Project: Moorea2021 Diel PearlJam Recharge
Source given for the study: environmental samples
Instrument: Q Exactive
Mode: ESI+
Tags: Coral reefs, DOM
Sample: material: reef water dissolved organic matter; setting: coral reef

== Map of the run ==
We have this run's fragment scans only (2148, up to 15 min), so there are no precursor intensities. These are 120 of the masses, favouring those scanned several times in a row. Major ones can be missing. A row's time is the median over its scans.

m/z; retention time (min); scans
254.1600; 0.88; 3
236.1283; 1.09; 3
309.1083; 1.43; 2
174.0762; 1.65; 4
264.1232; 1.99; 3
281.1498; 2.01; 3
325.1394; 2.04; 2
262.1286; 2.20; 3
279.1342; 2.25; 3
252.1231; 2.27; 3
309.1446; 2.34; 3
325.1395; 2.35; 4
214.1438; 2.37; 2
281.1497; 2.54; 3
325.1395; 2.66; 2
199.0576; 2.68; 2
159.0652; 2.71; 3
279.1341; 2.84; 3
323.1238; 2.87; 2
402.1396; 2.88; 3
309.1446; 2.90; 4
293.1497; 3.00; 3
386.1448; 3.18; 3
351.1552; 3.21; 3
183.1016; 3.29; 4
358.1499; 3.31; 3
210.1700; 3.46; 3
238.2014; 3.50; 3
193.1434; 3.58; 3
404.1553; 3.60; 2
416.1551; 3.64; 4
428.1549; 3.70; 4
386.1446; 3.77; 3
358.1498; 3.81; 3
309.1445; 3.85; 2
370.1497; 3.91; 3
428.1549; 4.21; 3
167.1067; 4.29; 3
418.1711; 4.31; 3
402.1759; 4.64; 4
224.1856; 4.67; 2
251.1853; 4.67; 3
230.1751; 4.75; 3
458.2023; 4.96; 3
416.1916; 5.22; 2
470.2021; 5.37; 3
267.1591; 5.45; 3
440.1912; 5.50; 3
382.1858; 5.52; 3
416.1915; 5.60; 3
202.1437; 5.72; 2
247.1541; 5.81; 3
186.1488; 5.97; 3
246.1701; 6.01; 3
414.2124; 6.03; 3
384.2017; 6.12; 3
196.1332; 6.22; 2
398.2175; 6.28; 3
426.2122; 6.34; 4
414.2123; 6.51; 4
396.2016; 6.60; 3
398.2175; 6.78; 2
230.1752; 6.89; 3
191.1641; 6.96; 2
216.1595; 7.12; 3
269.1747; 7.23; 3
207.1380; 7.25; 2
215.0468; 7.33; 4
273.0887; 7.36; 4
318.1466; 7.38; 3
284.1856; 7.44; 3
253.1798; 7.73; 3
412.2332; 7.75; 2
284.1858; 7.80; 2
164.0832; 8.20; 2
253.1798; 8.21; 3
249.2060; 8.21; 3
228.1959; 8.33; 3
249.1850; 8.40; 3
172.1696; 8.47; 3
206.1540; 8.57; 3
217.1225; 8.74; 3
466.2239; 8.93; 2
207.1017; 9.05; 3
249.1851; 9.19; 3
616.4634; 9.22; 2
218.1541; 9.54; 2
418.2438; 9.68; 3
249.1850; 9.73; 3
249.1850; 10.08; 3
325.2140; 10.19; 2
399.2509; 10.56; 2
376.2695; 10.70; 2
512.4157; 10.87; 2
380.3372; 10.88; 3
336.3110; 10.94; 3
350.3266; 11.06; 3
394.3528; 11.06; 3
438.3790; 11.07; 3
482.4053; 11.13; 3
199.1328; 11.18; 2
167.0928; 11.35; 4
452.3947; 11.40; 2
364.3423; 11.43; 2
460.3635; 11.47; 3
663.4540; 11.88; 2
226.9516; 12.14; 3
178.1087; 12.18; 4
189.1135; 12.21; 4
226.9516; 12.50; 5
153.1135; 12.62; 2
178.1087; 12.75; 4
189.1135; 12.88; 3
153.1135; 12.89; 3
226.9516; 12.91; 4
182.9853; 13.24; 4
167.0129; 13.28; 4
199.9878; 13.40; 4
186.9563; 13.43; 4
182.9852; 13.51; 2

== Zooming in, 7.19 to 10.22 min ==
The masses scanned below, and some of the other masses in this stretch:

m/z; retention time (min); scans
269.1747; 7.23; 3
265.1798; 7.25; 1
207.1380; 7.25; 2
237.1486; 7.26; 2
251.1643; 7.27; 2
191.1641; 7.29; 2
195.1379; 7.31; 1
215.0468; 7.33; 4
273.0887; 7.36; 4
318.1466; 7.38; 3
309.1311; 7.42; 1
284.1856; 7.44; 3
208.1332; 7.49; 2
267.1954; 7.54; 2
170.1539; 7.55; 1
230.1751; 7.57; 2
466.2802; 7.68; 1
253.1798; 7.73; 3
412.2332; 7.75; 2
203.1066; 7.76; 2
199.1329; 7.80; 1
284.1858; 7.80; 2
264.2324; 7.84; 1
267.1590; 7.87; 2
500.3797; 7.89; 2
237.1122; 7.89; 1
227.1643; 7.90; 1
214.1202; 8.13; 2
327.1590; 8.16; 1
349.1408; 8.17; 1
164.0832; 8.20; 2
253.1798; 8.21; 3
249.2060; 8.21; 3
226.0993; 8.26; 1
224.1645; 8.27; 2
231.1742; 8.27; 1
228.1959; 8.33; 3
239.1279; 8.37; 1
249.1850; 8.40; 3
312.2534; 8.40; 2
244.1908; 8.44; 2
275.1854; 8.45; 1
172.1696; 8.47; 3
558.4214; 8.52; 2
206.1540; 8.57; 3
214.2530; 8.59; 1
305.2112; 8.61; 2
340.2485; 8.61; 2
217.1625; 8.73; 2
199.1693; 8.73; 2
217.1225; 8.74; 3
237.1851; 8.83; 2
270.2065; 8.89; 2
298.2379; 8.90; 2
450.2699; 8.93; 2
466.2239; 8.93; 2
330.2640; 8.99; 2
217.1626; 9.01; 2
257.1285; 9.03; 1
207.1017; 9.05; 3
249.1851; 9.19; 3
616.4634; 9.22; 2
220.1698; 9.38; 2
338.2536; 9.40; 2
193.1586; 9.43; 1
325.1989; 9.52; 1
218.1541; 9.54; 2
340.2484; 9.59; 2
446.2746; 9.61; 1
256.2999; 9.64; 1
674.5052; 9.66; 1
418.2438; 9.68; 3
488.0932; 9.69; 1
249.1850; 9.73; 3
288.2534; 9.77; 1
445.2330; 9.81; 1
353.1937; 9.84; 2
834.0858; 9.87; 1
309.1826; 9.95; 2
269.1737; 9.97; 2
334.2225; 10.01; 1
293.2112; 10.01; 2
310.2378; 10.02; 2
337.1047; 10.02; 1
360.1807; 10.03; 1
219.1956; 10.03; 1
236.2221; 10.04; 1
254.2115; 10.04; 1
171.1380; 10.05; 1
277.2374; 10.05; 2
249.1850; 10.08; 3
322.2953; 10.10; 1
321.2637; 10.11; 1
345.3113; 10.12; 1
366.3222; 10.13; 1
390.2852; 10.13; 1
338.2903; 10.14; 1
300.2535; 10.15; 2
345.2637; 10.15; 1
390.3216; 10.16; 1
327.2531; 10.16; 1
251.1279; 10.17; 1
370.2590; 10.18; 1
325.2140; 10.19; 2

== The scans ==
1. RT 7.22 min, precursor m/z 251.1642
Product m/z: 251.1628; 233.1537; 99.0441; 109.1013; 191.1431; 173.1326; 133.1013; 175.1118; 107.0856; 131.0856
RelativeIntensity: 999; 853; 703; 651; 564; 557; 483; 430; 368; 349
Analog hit: Dihydroartemisinin | CC1CCC2C(C)C(O)OC3OC4(C)CCC1C32OO4 | [M+H-2H2O]+ | delta +2.0157 | +H2. (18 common, 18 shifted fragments) Ion formula C15H23O3+. The scaffold is a hypothesis.
Peak assignments: 107.0856 = C8H11+ (loss of C7H12O3) | 109.1013 = C8H13+ (loss of C7H10O3) | 131.0856 = C10H11+ (loss of C5H12O3) | 133.1013 = C10H13+ (loss of C5H10O3) | 173.1326 = C13H17+ (loss of C2H6O3) | 175.1118 = C12H15O+ (loss of C3H8O2) | 191.1431 = C13H19O+ (loss of C2H4O2) | 233.1537 = C15H21O2+ (loss of H2O) | 251.1628 = C15H23O3+ precursor

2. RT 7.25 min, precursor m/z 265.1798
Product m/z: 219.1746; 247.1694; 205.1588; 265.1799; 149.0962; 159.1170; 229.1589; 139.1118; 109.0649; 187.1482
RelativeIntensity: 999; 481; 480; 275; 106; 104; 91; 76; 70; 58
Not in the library, but it fragments like Terrecyclic Acid (C=C1C(=O)CC2C3CCC(C(=O)O)C12CC3(C)C) offset by +16.0313 = +CH4. (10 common, 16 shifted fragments) So [M+H]+ of C16H24O3. The formula is firmer than the structure.
Peak assignments: 109.0649 = C7H9O+ (loss of C9H16O2) | 139.1118 = C9H15O+ (loss of C7H10O2) | 149.0962 = C10H13O+ (loss of C6H12O2) | 159.1170 = C12H15+ (loss of C4H10O3) | 187.1482 = C14H19+ (loss of C2H6O3) | 205.1588 = C14H21O+ (loss of C2H4O2) | 219.1746 = C15H23O+ (loss of CH2O2) | 229.1589 = C16H21O+ (loss of 2 H2O) | 247.1694 = C16H23O2+ (loss of H2O) | 265.1799 = C16H25O3+ precursor

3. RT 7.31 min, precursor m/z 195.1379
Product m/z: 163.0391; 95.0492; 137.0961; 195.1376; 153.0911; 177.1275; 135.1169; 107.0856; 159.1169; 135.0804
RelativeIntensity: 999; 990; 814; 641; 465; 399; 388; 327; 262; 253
Ion formula C12H19O2+; adduct and structure open. Estimated probability 0.99.
Peak assignments: 95.0492 = C6H7O+ (loss of C6H12O) | 107.0856 = C8H11+ (loss of C4H8O2) | 135.0804 = C9H11O+ (loss of C3H8O) | 135.1169 = C10H15+ (loss of C2H4O2) | 137.0961 = C9H13O+ (loss of C3H6O) | 153.0911 = C9H13O2+ (loss of C3H6) | 159.1169 = C12H15+ (loss of 2 H2O) | 177.1275 = C12H17O+ (loss of H2O) | 195.1376 = C12H19O2+ precursor

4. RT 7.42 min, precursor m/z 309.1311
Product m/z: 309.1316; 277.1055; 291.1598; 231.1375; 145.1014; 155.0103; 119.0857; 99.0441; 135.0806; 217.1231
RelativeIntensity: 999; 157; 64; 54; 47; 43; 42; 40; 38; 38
C14H22NaO6+; most likely C14H22O6 as [M+Na]+. No structure assigned. Estimated probability 0.93.
Peak assignments: 99.0441 = C5H7O2+ | 119.0857 = C9H11+ (loss of C5H11NaO6) | 135.0806 = C9H11O+ (loss of C5H11NaO5) | 145.1014 = C11H13+ | 217.1231 = C14H17O2+ | 277.1055 = C13H18NaO5+ (loss of CH4O) | 309.1316 = C14H22NaO6+ precursor

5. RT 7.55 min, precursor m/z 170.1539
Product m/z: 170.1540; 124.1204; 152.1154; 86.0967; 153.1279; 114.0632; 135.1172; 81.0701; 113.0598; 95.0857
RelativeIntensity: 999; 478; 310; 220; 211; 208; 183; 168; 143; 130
Ion formula C10H20NO+; adduct and structure open. Estimated probability 1.00.
Peak assignments: 81.0701 = C6H9+ (loss of C4H11NO) | 86.0967 = C5H12N+ (loss of C5H8O) | 95.0857 = C7H11+ (loss of C3H9NO) | 135.1172 = C10H15+ (loss of H2O + NH3) | 153.1279 = C10H17O+ (loss of NH3) | 170.1540 = C10H20NO+ precursor

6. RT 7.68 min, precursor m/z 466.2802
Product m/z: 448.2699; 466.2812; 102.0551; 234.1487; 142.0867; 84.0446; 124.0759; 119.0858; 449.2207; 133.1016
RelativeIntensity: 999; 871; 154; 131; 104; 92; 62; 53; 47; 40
Ion formula C25H40NO7+; adduct and structure open. Estimated probability 1.00.
Peak assignments: 84.0446 = C4H6NO+ | 102.0551 = C4H8NO2+ | 119.0858 = C9H11+ | 124.0759 = C7H10NO+ | 133.1016 = C10H13+ | 142.0867 = C7H12NO2+ | 234.1487 = C14H20NO2+ | 448.2699 = C25H38NO6+ (loss of H2O) | 466.2812 = C25H40NO7+ precursor

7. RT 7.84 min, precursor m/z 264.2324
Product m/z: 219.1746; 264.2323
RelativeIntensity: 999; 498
Ion formula C17H30NO+; adduct and structure open. Estimated probability 0.99. Class: Benzene and substituted derivatives.
Peak assignments: 219.1746 = C15H23O+ (loss of C2H7N) | 264.2323 = C17H30NO+ precursor

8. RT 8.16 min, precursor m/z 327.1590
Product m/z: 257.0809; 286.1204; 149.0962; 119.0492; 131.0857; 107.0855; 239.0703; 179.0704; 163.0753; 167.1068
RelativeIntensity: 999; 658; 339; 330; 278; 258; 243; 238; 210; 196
Ion formula C20H23O4+; adduct and structure open. Estimated probability 1.00.
Peak assignments: 107.0855 = C8H11+ | 119.0492 = C8H7O+ | 131.0857 = C10H11+ (loss of C10H12O4) | 149.0962 = C10H13O+ (loss of C10H10O3) | 163.0753 = C10H11O2+ (loss of C10H12O2) | 167.1068 = C10H15O2+ (loss of C10H8O2) | 179.0704 = C10H11O3+ (loss of C10H12O) | 239.0703 = C15H11O3+ (loss of C5H12O) | 257.0809 = C15H13O4+ (loss of C5H10) | 286.1204 = C17H18O4+•

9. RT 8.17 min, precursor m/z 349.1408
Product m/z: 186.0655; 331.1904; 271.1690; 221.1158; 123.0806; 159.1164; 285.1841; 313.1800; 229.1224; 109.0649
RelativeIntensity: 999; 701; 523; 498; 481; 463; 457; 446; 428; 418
Ion formula C20H22NaO4+; adduct and structure open. Another ion of the same compound would help confirm this. Estimated probability 0.98.
Peak assignments: 109.0649 = C7H9O+ | 123.0806 = C8H11O+ | 159.1164 = C12H15+ (loss of C8H7NaO4) | 186.0655 = C10H11NaO2+• | 229.1224 = C15H17O2+ (loss of C5H5NaO2)

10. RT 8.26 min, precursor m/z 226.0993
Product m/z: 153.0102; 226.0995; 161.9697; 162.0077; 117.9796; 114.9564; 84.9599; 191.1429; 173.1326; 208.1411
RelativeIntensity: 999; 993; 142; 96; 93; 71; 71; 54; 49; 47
Ion formula C12H17ClNO+; adduct and structure open. Estimated probability 0.97.
Peak assignments: 153.0102 = C8H6ClO+ (loss of C4H11N) | 226.0995 = C12H17ClNO+ precursor

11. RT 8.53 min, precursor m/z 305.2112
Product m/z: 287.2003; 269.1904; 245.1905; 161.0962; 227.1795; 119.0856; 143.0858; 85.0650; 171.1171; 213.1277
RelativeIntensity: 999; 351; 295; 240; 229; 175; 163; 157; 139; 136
Level 3: related to the [M+H-H2O]+ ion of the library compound, CC(CCC(=O)O)C1CCC2C3CC(=O)C4CC(O)CCC4(C)C3CCC12C, with -C5H8 (-68.0626 Da). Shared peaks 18, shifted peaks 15. Ion formula C19H29O3+. The formula is firmer than the structure.
Peak assignments: 119.0856 = C9H11+ (loss of C10H18O3) | 143.0858 = C11H11+ (loss of C8H18O3) | 161.0962 = C11H13O+ (loss of C8H16O2) | 171.1171 = C13H15+ (loss of C6H14O3) | 227.1795 = C17H23+ (loss of C2H6O3) | 269.1904 = C19H25O+ (loss of 2 H2O) | 287.2003 = C19H27O2+ (loss of H2O)

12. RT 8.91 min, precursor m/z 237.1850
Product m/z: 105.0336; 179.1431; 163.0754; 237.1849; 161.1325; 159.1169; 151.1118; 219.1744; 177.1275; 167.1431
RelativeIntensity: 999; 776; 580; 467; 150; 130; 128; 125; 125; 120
C15H25O2+; most likely C15H24O2 as [M+H]+. No structure assigned. Estimated probability 0.85.
Peak assignments: 105.0336 = C7H5O+ | 151.1118 = C10H15O+ (loss of C5H10O) | 159.1169 = C12H15+ | 161.1325 = C12H17+ (loss of C3H8O2) | 167.1431 = C11H19O+ (loss of C4H6O) | 177.1275 = C12H17O+ (loss of C3H8O) | 179.1431 = C12H19O+ (loss of C3H6O) | 219.1744 = C15H23O+ (loss of H2O) | 237.1849 = C15H25O2+ precursor

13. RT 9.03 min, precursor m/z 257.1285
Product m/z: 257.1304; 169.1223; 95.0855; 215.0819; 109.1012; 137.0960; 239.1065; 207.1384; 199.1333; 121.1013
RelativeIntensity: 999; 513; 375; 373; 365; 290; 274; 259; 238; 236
Mass differences fit C3H6 to 215.0819. Candidate ion formulas, none certain: C15H17N2O2+ 0.54. The first would be C15H16N2O2 as [M+H]+. If C15H17N2O2+: peaks explained: 215.0819 C12H11N2O2+, 137.0960 C9H13O+, 121.1013 C9H13+, 109.1012 C8H13+, 95.0855 C7H11+. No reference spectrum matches.

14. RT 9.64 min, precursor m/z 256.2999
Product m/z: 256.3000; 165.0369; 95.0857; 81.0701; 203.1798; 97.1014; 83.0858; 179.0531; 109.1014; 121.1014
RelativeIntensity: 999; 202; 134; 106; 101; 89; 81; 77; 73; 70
Ion formula probably C17H38N+. This spectrum alone may not be enough to confirm it.

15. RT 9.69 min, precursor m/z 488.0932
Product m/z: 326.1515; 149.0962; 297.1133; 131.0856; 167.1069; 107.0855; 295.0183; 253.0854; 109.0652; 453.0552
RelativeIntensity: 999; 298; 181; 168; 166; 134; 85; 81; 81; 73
Small ions: 167.1069 C10H15O2+, 149.0962 C10H13O+, 131.0856 C10H11+, 109.0652 C7H9O+, 107.0855 C8H11+. Formula: undetermined. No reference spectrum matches.

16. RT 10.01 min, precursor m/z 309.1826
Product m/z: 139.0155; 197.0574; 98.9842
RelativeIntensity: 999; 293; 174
Ion formula probably C14H30O5P+. Estimated probability 0.59.
Peak assignments: 98.9842 = H4O4P+ | 139.0155 = C3H8O4P+ (loss of C11H22O) | 197.0574 = C6H14O5P+ (loss of C8H16)

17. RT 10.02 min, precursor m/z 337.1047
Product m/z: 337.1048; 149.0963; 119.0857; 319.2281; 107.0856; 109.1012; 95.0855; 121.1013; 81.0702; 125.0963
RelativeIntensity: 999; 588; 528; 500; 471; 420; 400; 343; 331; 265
Ion formula probably C18H18NaO5+. Estimated probability 0.61.
Peak assignments: 81.0702 = C6H9+ | 95.0855 = C7H11+ | 107.0856 = C8H11+ | 109.1012 = C8H13+ | 119.0857 = C9H11+ | 121.1013 = C9H13+ | 125.0963 = C8H13O+ | 149.0963 = C10H13O+ (loss of C8H5NaO4) | 337.1048 = C18H18NaO5+ precursor

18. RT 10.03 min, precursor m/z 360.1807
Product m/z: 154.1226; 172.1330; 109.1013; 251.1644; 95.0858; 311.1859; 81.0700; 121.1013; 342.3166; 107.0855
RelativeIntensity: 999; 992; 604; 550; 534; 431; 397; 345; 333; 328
Ion formula probably C20H26NO5+. Estimated probability 0.84.
Peak assignments: 81.0700 = C6H9+ | 95.0858 = C7H11+ | 107.0855 = C8H11+ | 109.1013 = C8H13+ | 121.1013 = C9H13+ | 154.1226 = C9H16NO+ | 172.1330 = C9H18NO2+ (loss of C11H8O3) | 251.1644 = C15H23O3+ (loss of C5H3NO2)

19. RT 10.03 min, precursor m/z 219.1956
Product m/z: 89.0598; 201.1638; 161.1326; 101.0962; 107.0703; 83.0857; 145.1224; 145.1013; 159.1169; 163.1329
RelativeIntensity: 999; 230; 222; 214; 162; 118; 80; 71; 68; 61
[M+H]+ of C12H26O3; a weak lead is 1-[2-(2-butoxyethoxy)ethoxy]butane, CCCCOCCOCCOCCCC or something close to it. Estimated probability 0.51. Class: Organooxygen compounds.
Peak assignments: 83.0857 = C6H11+ | 101.0962 = C6H13O+ (loss of C6H14O2) | 107.0703 = C4H11O3+ (loss of C8H16) | 145.1224 = C8H17O2+ (loss of C4H10O) | 163.1329 = C8H19O3+ (loss of C4H8)

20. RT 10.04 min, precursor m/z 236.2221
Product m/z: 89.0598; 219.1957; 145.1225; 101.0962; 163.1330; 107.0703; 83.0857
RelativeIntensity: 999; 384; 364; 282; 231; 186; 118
Elutes with scan 19, and the two masses fit one molecule, C12H26O3, as [M+H]+ there and [M+NH4]+ here. Likely 1-[2-(2-butoxyethoxy)ethoxy]butane, CCCCOCCOCCOCCCC (C12H26O3, [M+NH4]+). Estimated probability 0.80. Class: Organooxygen compounds.
Peak assignments: 83.0857 = C6H11+ | 101.0962 = C6H13O+ | 107.0703 = C4H11O3+ (loss of C8H19N) | 163.1330 = C8H19O3+ (loss of C4H11N) | 219.1957 = C12H27O3+ (loss of NH3)
Possible structures for C12H26O3 [M+NH4]+ (probability): 1-[2-(2-butoxyethoxy)ethoxy]butane, CCCCOCCOCCOCCCC: 80% | other: 20%

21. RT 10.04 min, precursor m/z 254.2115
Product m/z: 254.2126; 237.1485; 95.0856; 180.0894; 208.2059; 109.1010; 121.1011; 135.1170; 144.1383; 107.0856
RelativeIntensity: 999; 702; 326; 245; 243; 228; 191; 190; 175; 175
Ion formula C15H28NO2+; adduct and structure open. Estimated probability 1.00.
Peak assignments: 95.0856 = C7H11+ (loss of C8H17NO2) | 107.0856 = C8H11+ (loss of C7H17NO2) | 109.1010 = C8H13+ (loss of C7H15NO2) | 121.1011 = C9H13+ (loss of C6H15NO2) | 135.1170 = C10H15+ (loss of C5H13NO2) | 144.1383 = C8H18NO+ (loss of C7H10O) | 208.2059 = C14H26N+ (loss of CH2O2) | 254.2126 = C15H28NO2+ precursor

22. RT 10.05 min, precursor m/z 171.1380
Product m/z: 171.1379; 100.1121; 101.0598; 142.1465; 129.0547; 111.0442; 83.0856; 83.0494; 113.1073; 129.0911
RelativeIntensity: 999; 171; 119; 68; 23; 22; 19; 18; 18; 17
Ion formula C10H19O2+; adduct and structure open. May be an in-source fragment.

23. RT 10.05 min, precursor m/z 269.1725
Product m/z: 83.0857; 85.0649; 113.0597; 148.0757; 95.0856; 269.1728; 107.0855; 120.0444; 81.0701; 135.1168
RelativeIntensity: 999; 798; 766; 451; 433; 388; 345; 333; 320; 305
Ion formula probably C13H26NaO4+. Estimated probability 0.88.
Peak assignments: 81.0701 = C6H9+ | 83.0857 = C6H11+ (loss of C7H15NaO4) | 85.0649 = C5H9O+ (loss of C8H17NaO3) | 95.0856 = C7H11+ | 107.0855 = C8H11+ | 113.0597 = C6H9O2+ | 135.1168 = C10H15+ | 269.1728 = C13H26NaO4+ precursor

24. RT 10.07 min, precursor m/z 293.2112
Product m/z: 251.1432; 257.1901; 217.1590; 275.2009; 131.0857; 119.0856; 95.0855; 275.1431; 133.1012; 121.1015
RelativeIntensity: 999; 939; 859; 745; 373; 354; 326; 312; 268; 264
Mass differences fit H2O to 275.2009, 2 H2O to 257.1901. Small ions: 133.1012 C10H13+, 131.0857 C10H11+, 121.1015 C9H13+, 119.0856 C9H11+, 95.0855 C7H11+. Formula: undetermined. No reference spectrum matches.

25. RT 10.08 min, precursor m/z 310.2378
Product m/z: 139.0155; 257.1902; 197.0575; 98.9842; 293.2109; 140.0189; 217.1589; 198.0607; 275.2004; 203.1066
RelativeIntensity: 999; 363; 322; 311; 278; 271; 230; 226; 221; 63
C18H32NO3+; most likely C18H28O3 as [M+NH4]+. No structure assigned. Some main peaks are unassigned, so the spectrum may be mixed.

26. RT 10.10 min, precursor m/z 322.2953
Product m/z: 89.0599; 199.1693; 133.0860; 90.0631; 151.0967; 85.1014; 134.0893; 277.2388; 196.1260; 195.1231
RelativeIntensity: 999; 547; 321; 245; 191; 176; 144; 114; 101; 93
Ion formula probably C17H40NO4+. Estimated probability 0.53.
Peak assignments: 85.1014 = C6H13+ | 151.0967 = C6H15O4+ (loss of C11H25N)
Possible structures for C17H36O4 [M+NH4]+ (probability): 2-[2-(2-undecoxyethoxy)ethoxy]ethanol, CCCCCCCCCCCOCCOCCOCCO: 17% | other: 83%

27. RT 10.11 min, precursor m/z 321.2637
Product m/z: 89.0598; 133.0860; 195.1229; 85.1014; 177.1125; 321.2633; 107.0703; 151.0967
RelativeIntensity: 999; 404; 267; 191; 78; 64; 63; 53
[M+H]+ of C17H36O5; a weak lead is 2-[2-[2-(2-nonoxyethoxy)ethoxy]ethoxy]ethanol, CCCCCCCCCOCCOCCOCCOCCO or something close to it. Estimated probability 0.51.
Peak assignments: 85.1014 = C6H13+ | 107.0703 = C4H11O3+ | 151.0967 = C6H15O4+ (loss of C11H22O) | 195.1229 = C8H19O5+ (loss of C9H18) | 321.2633 = C17H37O5+ precursor
Possible structures for C17H36O5 [M+H]+ (probability): 2-[2-[2-(2-nonoxyethoxy)ethoxy]ethoxy]ethanol, CCCCCCCCCOCCOCCOCCOCCO: 20% | other: 80%

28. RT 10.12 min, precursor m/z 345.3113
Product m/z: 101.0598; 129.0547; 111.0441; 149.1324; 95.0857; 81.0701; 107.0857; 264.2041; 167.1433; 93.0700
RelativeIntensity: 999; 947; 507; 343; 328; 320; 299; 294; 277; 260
Ion formula probably C19H41N2O3+. Another ion of the same compound would help confirm this. Estimated probability 0.65.
Peak assignments: 81.0701 = C6H9+ | 93.0700 = C7H9+ | 95.0857 = C7H11+ | 101.0598 = C5H9O2+ | 107.0857 = C8H11+ | 111.0441 = C6H7O2+ | 129.0547 = C6H9O3+ | 149.1324 = C11H17+ | 167.1433 = C11H19O+

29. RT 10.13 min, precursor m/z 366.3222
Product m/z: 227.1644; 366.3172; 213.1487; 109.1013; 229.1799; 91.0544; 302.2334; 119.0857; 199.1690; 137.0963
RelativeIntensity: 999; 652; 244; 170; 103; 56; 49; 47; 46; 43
Small ions: 109.1013 C8H13+, 91.0544 C7H7+. Formula: undetermined. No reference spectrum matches.

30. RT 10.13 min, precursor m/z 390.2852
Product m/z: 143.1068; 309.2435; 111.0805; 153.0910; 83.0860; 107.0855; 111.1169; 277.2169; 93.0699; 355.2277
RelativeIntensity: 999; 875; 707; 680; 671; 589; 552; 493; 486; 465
C20H40NO6+; most likely C20H36O6 as [M+NH4]+. No structure assigned. This scan alone may not settle the call. Estimated probability 0.87.
Peak assignments: 83.0860 = C6H11+ | 93.0699 = C7H9+ | 107.0855 = C8H11+ | 111.0805 = C7H11O+ | 111.1169 = C8H15+ | 143.1068 = C8H15O2+ | 153.0910 = C9H13O2+ | 277.2169 = C18H29O2+ | 309.2435 = C19H33O3+

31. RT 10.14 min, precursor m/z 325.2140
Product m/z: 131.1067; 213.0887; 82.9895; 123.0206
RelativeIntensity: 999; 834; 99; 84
Ion formula probably C15H34O5P+. Estimated probability 0.78.
Peak assignments: 82.9895 = H4O3P+ | 123.0206 = C3H8O3P+ | 131.1067 = C7H15O2+ (loss of C8H19O3P) | 213.0887 = C7H18O5P+ (loss of C8H16)

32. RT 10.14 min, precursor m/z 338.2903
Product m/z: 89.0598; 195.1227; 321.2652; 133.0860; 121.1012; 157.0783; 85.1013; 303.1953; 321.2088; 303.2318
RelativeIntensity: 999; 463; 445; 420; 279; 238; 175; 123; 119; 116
Comes out with scan 27, and together they fit one molecule, C17H36O5, as [M+H]+ there and [M+NH4]+ here. From this scan alone: Small ions: 133.0860 C6H13O3+, 121.1012 C9H13+, 89.0598 C4H9O2+, 85.1013 C6H13+. Often a marker: 133.0860 (polyethylene glycol unit), 89.0598 (polyethylene glycol unit); isomers are possible. Formula: undetermined. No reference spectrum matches.

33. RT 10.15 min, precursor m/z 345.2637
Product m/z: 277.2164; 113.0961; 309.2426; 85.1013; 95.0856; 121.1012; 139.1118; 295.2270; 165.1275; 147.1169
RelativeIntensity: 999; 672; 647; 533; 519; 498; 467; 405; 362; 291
A weak lead: FA 18:1;O3 methyl ester, C19H36O5, [M+H]+. Estimated probability 0.54.
Peak assignments: 85.1013 = C6H13+ | 95.0856 = C7H11+ | 113.0961 = C7H13O+ | 121.1012 = C9H13+ | 139.1118 = C9H15O+ | 147.1169 = C11H15+ | 165.1275 = C11H17O+ | 277.2164 = C18H29O2+ | 295.2270 = C18H31O3+ | 309.2426 = C19H33O3+ (loss of 2 H2O)

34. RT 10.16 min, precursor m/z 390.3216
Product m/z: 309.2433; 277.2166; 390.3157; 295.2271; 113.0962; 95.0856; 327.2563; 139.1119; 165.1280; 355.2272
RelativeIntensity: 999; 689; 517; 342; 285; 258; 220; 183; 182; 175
Candidate ion formulas, none certain: C21H44NO5+ 0.75. If C21H44NO5+: fragment formulas: 309.2433 C19H33O3+, 295.2271 C18H31O3+, 277.2166 C18H29O2+, 165.1280 C11H17O+, 139.1119 C9H15O+, 113.0962 C7H13O+, 95.0856 C7H11+. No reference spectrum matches.

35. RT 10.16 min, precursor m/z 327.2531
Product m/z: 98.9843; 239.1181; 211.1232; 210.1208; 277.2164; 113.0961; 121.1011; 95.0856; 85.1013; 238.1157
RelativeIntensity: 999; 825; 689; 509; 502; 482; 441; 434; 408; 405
C19H35O4+; most likely C19H34O4 as [M+H]+. No structure assigned. This scan alone may not settle the call. Estimated probability 0.84.
Peak assignments: 85.1013 = C6H13+ | 95.0856 = C7H11+ | 113.0961 = C7H13O+ | 121.1011 = C9H13+ | 277.2164 = C18H29O2+

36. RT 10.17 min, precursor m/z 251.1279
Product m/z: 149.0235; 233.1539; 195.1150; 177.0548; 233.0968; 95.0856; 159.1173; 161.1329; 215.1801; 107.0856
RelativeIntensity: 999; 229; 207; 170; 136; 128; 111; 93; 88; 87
Ion formula probably C14H19O4+. May be an in-source fragment. Estimated probability 0.76.
Peak assignments: 95.0856 = C7H11+ (loss of C7H8O4) | 107.0856 = C8H11+ (loss of C6H8O4) | 149.0235 = C8H5O3+ (loss of C6H14O) | 159.1173 = C12H15+ (loss of C2H4O4) | 161.1329 = C12H17+ (loss of C2H2O4) | 177.0548 = C10H9O3+ (loss of C4H10O)

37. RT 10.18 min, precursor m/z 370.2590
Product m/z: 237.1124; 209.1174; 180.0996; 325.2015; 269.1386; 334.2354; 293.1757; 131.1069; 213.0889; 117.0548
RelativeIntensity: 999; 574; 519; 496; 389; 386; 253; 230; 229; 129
Ion formula probably C20H36NO5+. This scan alone may not settle the call. Estimated probability 0.80.
Peak assignments: 117.0548 = C5H9O3+ | 131.1069 = C7H15O2+ | 209.1174 = C12H17O3+ (loss of C8H19NO2) | 269.1386 = C14H21O5+ (loss of C6H15N) | 293.1757 = C17H25O4+ | 325.2015 = C18H29O5+ (loss of C2H7N)

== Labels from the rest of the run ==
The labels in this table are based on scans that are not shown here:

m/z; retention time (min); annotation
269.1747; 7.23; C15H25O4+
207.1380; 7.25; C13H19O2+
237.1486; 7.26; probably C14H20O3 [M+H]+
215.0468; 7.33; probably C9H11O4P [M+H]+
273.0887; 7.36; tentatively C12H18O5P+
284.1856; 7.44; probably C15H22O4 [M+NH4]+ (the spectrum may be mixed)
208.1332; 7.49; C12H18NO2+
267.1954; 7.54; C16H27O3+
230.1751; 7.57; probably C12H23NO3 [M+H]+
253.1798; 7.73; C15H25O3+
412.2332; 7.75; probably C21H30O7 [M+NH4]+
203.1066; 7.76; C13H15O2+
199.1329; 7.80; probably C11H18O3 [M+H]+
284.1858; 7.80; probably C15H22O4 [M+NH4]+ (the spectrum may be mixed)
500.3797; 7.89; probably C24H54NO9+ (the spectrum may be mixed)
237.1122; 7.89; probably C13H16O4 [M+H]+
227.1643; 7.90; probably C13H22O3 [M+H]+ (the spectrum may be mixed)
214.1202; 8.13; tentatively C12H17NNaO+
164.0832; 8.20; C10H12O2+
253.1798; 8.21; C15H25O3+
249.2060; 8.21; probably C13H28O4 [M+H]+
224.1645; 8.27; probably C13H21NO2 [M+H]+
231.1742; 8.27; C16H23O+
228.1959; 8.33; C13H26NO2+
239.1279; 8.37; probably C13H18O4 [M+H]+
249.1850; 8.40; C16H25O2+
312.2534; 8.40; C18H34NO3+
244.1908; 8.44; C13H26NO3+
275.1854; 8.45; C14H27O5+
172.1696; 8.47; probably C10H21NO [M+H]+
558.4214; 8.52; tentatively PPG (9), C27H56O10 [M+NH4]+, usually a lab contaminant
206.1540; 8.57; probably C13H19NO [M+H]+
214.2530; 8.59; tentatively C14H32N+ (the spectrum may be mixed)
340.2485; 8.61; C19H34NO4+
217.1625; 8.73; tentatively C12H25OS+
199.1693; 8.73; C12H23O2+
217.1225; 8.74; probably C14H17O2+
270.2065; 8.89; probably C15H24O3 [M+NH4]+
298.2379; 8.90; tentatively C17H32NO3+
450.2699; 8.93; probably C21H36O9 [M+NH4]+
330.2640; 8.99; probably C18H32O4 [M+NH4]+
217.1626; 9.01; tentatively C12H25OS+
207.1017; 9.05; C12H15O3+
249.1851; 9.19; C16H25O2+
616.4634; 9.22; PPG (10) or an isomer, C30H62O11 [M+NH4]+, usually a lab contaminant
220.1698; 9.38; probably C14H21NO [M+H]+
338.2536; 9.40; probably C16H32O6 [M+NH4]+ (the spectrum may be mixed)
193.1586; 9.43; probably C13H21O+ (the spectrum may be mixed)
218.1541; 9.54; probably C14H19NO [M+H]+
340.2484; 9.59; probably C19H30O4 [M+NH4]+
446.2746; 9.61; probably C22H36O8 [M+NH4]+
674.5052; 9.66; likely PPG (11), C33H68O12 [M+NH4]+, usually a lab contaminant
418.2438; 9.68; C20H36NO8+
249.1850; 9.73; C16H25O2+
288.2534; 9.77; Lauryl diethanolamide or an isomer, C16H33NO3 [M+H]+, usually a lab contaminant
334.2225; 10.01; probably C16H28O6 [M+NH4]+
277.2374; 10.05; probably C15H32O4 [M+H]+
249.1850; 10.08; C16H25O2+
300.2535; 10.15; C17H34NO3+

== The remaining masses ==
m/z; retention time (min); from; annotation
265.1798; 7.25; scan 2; probably C16H24O3 [M+H]+
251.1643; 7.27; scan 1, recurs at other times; C15H23O3+ (perhaps background, or a peak's tail)
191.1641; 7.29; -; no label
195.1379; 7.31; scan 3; C12H19O2+
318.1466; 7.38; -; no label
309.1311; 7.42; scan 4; probably C14H22O6 [M+Na]+
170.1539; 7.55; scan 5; C10H20NO+
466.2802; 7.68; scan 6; C25H40NO7+
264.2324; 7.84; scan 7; C17H30NO+
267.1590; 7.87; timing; probably [M+H]+ of the molecule that gives 284.1858 (C15H22O4)
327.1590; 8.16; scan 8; C20H23O4+
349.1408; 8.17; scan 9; probably C20H22NaO4+
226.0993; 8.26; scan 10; C12H17ClNO+
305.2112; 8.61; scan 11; C19H29O3+
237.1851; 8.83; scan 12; probably C15H24O2 [M+H]+
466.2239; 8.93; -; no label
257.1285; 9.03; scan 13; no label
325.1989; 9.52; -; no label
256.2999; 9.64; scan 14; tentatively C17H38N+
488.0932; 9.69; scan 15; no label
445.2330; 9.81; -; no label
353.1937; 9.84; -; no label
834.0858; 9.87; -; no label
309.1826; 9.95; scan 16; tentatively C14H30O5P+
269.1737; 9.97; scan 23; tentatively C13H26NaO4+
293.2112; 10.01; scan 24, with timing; probably [M+H]+ of the molecule that gives 310.2378 (C18H28O3)
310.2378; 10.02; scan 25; probably C18H28O3 [M+NH4]+ (the spectrum may be mixed)
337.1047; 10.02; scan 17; tentatively C18H18NaO5+
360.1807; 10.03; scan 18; tentatively C20H26NO5+
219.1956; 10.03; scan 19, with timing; probably [M+H]+ of the molecule that gives 236.2221 (likely 1-[2-(2-butoxyethoxy)ethoxy]butane), usually a lab contaminant
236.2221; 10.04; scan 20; likely 1-[2-(2-butoxyethoxy)ethoxy]butane, C12H26O3 [M+NH4]+, usually a lab contaminant
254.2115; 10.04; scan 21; C15H28NO2+
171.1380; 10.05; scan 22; probably C10H19O2+
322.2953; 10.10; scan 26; tentatively C17H40NO4+
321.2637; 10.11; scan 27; tentatively 2-[2-[2-(2-nonoxyethoxy)ethoxy]ethoxy]ethanol or an isomer, C17H36O5 [M+H]+, usually a lab contaminant
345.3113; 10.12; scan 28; tentatively C19H41N2O3+
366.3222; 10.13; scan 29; no label
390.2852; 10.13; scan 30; probably C20H36O6 [M+NH4]+
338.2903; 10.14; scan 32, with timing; probably [M+NH4]+ of the molecule that gives 321.2637 (C17H36O5), usually a lab contaminant
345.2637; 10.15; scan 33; tentatively FA 18:1;O3 methyl ester, C19H36O5 [M+H]+
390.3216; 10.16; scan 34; no label
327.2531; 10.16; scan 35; probably C19H34O4 [M+H]+
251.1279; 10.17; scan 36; tentatively C14H19O4+
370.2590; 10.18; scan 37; tentatively C20H36NO5+
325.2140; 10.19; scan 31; tentatively C15H34O5P+

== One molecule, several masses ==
- At 7.80 min, 2 masses probably come from one molecule, C15H22O4: 284.1858 [M+NH4]+ and 267.1590 [M+H]+.
- At 10.02 min, 2 masses probably come from one molecule, C18H28O3: 310.2378 [M+NH4]+ and 293.2112 [M+H]+.
- At 10.04 min, 2 masses probably come from one molecule, likely 1-[2-(2-butoxyethoxy)ethoxy]butane (C12H26O3), usually a lab contaminant: 236.2221 [M+NH4]+ and 219.1956 [M+H]+.
- At 10.11 min, 2 masses probably come from one molecule, tentatively 2-[2-[2-(2-nonoxyethoxy)ethoxy]ethoxy]ethanol or an isomer (C17H36O5), usually a lab contaminant: 321.2637 [M+H]+ and 338.2903 [M+NH4]+.